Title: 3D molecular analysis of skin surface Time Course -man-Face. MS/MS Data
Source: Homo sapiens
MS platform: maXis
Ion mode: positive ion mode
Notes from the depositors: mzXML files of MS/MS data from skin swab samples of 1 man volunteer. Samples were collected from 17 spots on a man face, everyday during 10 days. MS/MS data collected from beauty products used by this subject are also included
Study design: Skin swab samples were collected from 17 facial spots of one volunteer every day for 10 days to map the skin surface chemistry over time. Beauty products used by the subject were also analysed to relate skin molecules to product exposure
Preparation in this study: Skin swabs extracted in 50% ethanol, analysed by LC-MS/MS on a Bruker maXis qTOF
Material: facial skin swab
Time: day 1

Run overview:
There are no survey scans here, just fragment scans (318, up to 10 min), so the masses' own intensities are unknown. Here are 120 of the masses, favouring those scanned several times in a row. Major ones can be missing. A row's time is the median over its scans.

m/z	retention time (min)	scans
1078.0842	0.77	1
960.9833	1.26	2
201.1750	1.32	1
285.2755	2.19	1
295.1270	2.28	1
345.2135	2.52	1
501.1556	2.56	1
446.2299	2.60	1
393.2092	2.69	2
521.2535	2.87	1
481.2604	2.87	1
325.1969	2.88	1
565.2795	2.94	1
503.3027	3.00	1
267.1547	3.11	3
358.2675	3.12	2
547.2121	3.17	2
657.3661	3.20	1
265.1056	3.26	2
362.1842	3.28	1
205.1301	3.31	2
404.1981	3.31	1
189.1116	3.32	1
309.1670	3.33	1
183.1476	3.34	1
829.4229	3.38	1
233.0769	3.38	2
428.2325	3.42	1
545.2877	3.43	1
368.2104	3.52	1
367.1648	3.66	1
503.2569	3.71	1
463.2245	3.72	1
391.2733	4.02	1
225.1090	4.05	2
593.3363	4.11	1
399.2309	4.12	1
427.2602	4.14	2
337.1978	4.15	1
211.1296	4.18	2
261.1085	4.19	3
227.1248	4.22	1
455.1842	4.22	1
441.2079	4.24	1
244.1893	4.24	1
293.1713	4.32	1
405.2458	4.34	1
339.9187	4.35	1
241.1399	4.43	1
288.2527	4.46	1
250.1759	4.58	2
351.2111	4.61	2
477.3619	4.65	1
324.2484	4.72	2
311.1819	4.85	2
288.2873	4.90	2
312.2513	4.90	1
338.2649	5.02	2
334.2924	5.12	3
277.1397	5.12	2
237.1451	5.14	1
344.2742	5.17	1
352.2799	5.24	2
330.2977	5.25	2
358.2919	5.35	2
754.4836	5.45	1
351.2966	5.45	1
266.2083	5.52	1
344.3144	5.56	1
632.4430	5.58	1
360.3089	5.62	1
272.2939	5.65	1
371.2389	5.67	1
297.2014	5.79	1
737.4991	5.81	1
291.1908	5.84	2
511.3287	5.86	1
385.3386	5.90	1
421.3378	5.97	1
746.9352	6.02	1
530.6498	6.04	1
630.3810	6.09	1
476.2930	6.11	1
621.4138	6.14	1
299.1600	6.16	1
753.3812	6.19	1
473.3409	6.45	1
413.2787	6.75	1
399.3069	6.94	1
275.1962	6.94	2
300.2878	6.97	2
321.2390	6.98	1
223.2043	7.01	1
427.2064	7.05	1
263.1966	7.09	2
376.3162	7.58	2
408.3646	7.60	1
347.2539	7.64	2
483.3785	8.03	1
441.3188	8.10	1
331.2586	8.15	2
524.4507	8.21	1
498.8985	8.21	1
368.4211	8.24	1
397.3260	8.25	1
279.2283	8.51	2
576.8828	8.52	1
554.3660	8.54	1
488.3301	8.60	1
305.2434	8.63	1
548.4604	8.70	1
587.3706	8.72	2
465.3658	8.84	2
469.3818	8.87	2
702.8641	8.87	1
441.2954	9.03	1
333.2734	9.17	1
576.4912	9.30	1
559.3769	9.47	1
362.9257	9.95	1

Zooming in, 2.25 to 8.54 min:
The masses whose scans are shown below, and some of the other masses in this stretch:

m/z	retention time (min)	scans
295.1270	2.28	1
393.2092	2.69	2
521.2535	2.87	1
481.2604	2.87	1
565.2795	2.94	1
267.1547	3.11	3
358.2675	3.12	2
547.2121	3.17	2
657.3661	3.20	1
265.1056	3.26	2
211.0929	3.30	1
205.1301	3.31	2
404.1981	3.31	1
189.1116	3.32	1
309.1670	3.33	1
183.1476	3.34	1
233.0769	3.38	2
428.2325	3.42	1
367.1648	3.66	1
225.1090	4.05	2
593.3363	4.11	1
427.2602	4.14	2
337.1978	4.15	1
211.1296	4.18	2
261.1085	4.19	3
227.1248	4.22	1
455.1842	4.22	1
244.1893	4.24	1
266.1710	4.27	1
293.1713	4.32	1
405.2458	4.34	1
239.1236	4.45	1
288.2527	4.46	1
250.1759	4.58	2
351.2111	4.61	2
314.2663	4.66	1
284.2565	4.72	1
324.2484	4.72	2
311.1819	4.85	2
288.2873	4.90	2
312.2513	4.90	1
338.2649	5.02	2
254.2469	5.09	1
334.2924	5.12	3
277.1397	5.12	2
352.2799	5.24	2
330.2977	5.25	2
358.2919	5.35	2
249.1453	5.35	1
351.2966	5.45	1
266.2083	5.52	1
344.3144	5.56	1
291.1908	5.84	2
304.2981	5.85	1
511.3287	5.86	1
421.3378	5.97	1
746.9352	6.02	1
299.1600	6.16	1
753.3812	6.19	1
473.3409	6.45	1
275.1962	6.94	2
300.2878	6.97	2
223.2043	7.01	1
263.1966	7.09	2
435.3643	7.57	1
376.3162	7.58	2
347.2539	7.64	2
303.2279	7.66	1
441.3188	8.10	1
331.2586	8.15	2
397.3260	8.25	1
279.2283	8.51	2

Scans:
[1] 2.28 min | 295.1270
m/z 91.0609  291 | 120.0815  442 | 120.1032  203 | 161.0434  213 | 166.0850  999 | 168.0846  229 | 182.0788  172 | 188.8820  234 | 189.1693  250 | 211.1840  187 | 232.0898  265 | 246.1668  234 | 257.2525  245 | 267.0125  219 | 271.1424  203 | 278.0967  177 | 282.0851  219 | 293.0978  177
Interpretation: Losses from the precursor: C5H7NO3 to 166.0850. Ion formula probably C14H19N2O5+. This scan alone may not settle the call.

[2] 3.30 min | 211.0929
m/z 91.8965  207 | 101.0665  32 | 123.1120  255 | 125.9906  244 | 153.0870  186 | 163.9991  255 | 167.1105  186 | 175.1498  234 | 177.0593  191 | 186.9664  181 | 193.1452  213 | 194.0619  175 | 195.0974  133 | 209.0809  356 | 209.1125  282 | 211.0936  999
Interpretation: Ion formula probably C9H16NaO4+. This ion alone may not settle the call. Some main peaks are unassigned, so the spectrum may be mixed.

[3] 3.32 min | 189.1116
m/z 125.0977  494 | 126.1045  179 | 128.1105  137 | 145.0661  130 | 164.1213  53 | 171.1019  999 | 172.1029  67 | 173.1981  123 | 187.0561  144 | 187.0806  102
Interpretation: Losses from the precursor: H2O to 171.1019. Ion C9H17O4+, likely [M+H]+ of C9H16O4; structure open. This scan alone may not settle the call.
Candidates for C9H16O4 [M+H]+, with the chance of each: Azelaic acid, O=C(O)CCCCCCCC(=O)O, p=0.24; 3,5-dihydroxy-2,2,6,6-tetramethyloxan-4-one, CC1(C)OC(C)(C)C(O)C(=O)C1O, p=0.04; something else, p=0.72

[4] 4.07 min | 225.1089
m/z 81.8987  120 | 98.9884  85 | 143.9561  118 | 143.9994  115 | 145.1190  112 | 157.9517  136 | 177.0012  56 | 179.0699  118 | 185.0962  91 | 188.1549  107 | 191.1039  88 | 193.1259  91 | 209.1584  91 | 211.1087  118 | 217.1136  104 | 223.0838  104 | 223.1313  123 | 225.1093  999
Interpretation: Ion formula probably C10H18NaO4+. This ion alone may not settle the call.

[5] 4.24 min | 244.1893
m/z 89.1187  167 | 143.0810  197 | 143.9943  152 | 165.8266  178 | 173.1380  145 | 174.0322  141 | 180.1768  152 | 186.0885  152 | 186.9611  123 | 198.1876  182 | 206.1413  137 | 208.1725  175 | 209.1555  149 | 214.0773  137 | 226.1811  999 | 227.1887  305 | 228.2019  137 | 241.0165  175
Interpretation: Ion formula probably C13H26NO3+. Some main peaks are unassigned, so the spectrum may be mixed.

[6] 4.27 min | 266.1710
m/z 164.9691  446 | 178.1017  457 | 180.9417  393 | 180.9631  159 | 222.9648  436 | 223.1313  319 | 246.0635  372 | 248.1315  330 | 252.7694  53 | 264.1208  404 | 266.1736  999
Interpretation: Ion formula probably C13H25NNaO3+. This ion alone may not settle the call.

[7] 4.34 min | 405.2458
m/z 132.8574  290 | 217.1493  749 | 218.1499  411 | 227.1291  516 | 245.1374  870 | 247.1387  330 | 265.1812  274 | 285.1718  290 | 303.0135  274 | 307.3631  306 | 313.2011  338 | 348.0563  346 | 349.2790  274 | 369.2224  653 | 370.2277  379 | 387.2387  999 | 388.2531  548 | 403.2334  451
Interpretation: Losses from the precursor: 2 H2O to 369.2224. Ion formula probably C21H35F2O5+. This scan alone may not settle the call.

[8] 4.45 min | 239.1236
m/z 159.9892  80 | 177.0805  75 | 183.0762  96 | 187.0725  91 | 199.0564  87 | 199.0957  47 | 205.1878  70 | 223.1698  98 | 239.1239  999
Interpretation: Ion formula probably C11H20NaO4+. This ion alone may not settle the call.

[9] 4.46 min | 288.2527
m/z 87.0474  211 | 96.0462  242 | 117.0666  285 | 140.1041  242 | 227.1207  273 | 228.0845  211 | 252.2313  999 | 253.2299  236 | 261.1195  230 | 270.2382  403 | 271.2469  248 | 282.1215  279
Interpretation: Losses from the precursor: 2 H2O to 252.2313. Ion formula probably C16H34NO3+. Some main peaks are unassigned, so the spectrum may be mixed.

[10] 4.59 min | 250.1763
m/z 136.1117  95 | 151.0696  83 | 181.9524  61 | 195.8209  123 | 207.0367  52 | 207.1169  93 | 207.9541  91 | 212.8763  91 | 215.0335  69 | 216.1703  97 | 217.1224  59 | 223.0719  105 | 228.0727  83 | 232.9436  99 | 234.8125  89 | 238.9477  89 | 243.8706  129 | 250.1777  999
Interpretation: Ion formula probably C13H25NNaO2+. This ion alone may not settle the call.

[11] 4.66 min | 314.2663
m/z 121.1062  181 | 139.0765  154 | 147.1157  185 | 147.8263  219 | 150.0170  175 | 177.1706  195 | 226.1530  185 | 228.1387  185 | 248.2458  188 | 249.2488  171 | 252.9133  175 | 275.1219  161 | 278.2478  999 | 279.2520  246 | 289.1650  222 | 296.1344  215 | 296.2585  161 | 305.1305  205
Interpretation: Fragment formulas: 296.2585 C18H34NO2+, 278.2478 C18H32NO+, 147.1157 C11H15+, 139.0765 C8H11O2+. Ion formula probably C18H36NO3+. Some main peaks are unassigned, so the spectrum may be mixed.

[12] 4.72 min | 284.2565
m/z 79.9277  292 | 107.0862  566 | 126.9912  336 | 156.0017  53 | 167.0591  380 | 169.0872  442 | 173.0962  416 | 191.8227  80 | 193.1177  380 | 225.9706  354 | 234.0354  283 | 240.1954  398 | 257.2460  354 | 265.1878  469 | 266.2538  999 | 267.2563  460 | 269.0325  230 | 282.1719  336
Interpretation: Losses from the precursor: HCN to 257.2460. Ion formula probably C17H34NO2+. This scan alone may not settle the call. Some main peaks are unassigned, so the spectrum may be mixed.

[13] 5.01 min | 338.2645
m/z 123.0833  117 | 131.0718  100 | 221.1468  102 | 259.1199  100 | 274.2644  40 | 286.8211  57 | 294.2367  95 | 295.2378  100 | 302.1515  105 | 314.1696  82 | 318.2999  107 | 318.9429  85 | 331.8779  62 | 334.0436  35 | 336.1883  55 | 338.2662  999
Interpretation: Ion formula probably C18H37NNaO3+. This ion alone may not settle the call.

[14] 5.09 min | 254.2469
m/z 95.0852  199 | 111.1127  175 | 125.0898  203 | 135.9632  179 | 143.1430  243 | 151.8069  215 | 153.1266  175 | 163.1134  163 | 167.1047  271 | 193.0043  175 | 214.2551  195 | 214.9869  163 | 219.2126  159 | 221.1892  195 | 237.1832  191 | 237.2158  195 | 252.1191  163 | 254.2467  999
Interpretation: Ion formula probably C16H32NO+. This scan alone may not settle the call. Some main peaks are unassigned, so the spectrum may be mixed.

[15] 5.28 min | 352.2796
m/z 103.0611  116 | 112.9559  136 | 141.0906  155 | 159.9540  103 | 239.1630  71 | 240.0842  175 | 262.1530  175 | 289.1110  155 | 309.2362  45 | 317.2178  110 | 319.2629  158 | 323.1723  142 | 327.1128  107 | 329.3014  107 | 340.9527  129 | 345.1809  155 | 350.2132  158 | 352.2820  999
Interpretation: Ion formula probably C19H39NNaO3+. This ion alone may not settle the call.

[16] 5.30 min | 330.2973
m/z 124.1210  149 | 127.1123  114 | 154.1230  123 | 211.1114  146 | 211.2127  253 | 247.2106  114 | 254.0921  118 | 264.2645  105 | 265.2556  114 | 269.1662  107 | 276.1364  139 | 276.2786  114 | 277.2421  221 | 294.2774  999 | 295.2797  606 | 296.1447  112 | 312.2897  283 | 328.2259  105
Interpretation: Losses from the precursor: 2 H2O to 294.2774. Ion formula probably C19H40NO3+. This scan alone may not settle the call.

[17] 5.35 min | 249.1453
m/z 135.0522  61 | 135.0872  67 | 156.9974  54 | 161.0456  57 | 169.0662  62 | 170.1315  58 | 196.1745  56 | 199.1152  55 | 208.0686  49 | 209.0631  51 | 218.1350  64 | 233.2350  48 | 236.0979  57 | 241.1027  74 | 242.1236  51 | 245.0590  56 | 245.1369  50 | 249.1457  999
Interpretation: Ion formula probably C13H22NaO3+. This ion alone may not settle the call.

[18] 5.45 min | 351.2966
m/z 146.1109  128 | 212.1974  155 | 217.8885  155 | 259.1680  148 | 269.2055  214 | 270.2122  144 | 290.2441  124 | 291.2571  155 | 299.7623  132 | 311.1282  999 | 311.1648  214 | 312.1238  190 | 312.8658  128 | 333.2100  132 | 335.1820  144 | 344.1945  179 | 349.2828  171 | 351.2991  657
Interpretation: Ion formula probably C19H40N2NaO2+. This ion alone may not settle the call. Some main peaks are unassigned, so the spectrum may be mixed.

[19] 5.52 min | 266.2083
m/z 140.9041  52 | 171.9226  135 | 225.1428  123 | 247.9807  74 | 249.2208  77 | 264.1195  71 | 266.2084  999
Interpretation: Ion formula probably C14H29NNaO2+. This ion alone may not settle the call.

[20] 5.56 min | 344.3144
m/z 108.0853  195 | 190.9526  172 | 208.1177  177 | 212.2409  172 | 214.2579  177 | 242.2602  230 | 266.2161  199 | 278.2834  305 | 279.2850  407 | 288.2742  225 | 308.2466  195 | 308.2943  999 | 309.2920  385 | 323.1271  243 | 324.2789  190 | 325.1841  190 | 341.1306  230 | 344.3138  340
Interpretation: Losses from the precursor: 2 H2O to 308.2943. Fragment formulas: 308.2943 C20H38NO+, 278.2834 C19H36N+. Ion formula probably C20H42NO3+. Some main peaks are unassigned, so the spectrum may be mixed.

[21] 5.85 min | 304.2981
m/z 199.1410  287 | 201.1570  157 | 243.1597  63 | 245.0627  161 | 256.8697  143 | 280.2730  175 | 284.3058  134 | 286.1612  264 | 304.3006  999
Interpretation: Ion formula probably C21H38N+. This scan alone may not settle the call.

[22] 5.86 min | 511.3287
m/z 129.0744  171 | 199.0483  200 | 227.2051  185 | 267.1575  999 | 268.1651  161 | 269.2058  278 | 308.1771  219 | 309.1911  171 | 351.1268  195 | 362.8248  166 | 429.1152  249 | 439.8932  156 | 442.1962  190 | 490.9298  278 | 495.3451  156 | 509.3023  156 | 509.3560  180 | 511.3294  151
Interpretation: Ion formula probably C26H48NaO8+. This ion alone may not settle the call. Some main peaks are unassigned, so the spectrum may be mixed.

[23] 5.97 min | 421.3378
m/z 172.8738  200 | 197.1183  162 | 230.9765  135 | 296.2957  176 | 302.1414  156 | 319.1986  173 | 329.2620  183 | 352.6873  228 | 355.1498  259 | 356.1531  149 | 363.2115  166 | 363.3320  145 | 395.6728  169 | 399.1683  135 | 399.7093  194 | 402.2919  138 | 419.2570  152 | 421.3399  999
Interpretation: Ion formula C23H46N2NaO3+; adduct and structure open. This ion alone may not settle the call. Some main peaks are unassigned, so the spectrum may be mixed.

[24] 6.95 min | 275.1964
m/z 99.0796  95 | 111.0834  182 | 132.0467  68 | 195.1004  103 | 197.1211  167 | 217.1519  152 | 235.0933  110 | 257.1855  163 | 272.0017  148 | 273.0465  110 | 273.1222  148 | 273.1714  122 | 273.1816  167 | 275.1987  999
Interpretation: Losses from the precursor: H2O to 257.1855. Ion formula probably C16H28NaO2+. This ion alone may not settle the call.

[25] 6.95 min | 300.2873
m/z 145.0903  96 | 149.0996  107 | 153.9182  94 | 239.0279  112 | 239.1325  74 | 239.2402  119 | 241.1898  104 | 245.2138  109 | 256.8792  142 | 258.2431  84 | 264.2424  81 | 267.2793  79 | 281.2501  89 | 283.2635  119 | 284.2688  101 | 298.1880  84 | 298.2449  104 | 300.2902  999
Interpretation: Ion formula probably C18H38NO2+. This scan alone may not settle the call.

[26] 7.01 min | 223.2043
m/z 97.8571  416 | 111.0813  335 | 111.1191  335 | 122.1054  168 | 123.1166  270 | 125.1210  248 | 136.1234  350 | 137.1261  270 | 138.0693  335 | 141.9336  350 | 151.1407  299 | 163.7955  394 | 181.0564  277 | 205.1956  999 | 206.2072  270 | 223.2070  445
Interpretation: Fragment formulas: 205.1956 C15H25+, 123.1166 C9H15+, 111.0813 C7H11O+. [M+H]+ of C15H26O; a weak lead is Guaiol(-), CC1CCC(C(C)(C)O)CC2=C1CCC2C or something close to it. Some main peaks are unassigned, so the spectrum may be mixed.

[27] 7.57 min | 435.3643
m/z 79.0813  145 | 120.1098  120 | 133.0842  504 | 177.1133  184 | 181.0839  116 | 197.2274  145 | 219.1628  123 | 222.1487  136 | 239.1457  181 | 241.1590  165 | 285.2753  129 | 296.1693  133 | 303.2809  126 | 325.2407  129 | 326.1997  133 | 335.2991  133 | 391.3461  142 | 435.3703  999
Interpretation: Ion formula probably C24H51O6+. This scan alone may not settle the call. Some main peaks are unassigned, so the spectrum may be mixed.

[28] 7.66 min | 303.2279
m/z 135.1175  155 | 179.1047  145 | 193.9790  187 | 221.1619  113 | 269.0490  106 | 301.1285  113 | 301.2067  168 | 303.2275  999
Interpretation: Ion formula probably C18H32NaO2+. This ion alone may not settle the call.

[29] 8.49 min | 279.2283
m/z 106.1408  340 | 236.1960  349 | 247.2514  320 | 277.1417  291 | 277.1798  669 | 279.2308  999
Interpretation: Ion formula probably C16H32NaO2+. This ion alone may not settle the call.

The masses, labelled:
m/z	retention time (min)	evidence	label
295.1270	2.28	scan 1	tentatively C14H19N2O5+
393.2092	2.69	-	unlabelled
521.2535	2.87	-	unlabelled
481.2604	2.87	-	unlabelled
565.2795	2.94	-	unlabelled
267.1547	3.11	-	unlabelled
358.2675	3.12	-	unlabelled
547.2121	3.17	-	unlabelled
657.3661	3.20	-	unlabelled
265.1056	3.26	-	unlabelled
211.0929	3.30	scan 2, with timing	probably [M+Na]+ of the molecule that gives 189.1116 (C9H16O4)
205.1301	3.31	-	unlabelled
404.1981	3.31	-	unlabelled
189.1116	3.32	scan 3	probably C9H16O4 [M+H]+
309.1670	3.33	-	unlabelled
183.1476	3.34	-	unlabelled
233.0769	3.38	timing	probably [M+2Na-H]+ of the molecule that gives 189.1116 (C9H16O4)
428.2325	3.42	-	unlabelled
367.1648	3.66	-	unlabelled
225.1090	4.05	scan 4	tentatively C10H18NaO4+
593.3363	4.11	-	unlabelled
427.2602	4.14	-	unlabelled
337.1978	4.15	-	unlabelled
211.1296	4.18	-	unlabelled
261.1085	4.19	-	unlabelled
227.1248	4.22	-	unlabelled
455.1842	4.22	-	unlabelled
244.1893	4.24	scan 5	tentatively C13H26NO3+ (the spectrum may be mixed)
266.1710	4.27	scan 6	tentatively C13H25NNaO3+
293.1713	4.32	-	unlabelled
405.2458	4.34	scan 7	tentatively C21H35F2O5+
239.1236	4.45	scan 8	tentatively C11H20NaO4+
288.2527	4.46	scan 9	tentatively C16H34NO3+ (the spectrum may be mixed)
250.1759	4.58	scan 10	tentatively C13H25NNaO2+
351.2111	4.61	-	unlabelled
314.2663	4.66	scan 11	tentatively C18H36NO3+ (the spectrum may be mixed)
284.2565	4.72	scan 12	tentatively C17H34NO2+ (the spectrum may be mixed)
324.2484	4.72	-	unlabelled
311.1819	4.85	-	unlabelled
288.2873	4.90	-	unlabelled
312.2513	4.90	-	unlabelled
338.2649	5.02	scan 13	tentatively C18H37NNaO3+
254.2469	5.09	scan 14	tentatively C16H32NO+ (the spectrum may be mixed)
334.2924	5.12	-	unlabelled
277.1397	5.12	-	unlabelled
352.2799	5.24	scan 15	tentatively C19H39NNaO3+
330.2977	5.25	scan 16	tentatively C19H40NO3+
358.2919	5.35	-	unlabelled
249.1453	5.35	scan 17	tentatively C13H22NaO3+
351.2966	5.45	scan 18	tentatively C19H40N2NaO2+ (the spectrum may be mixed)
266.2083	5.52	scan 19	tentatively C14H29NNaO2+
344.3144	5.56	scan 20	tentatively C20H42NO3+ (the spectrum may be mixed)
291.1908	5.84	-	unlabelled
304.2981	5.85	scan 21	tentatively C21H38N+
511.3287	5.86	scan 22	tentatively C26H48NaO8+ (the spectrum may be mixed)
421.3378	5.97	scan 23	probably C23H46N2NaO3+ (the spectrum may be mixed)
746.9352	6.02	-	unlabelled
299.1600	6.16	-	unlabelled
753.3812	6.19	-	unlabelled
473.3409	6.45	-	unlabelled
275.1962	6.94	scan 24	tentatively C16H28NaO2+
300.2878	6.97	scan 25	tentatively C18H38NO2+
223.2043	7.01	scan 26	tentatively Guaiol(-) or an isomer, C15H26O [M+H]+ (the spectrum may be mixed)
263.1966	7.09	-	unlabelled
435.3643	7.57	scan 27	tentatively C24H51O6+ (the spectrum may be mixed)
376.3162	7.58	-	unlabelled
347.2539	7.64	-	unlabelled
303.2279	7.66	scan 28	tentatively C18H32NaO2+
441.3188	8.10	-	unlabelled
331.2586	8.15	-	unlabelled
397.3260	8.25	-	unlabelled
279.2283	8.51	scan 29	tentatively C16H32NaO2+

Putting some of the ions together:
- At 3.32 min, 3 masses probably come from one molecule, C9H16O4: 189.1116 [M+H]+, 211.0929 [M+Na]+ and 233.0769 [M+2Na-H]+.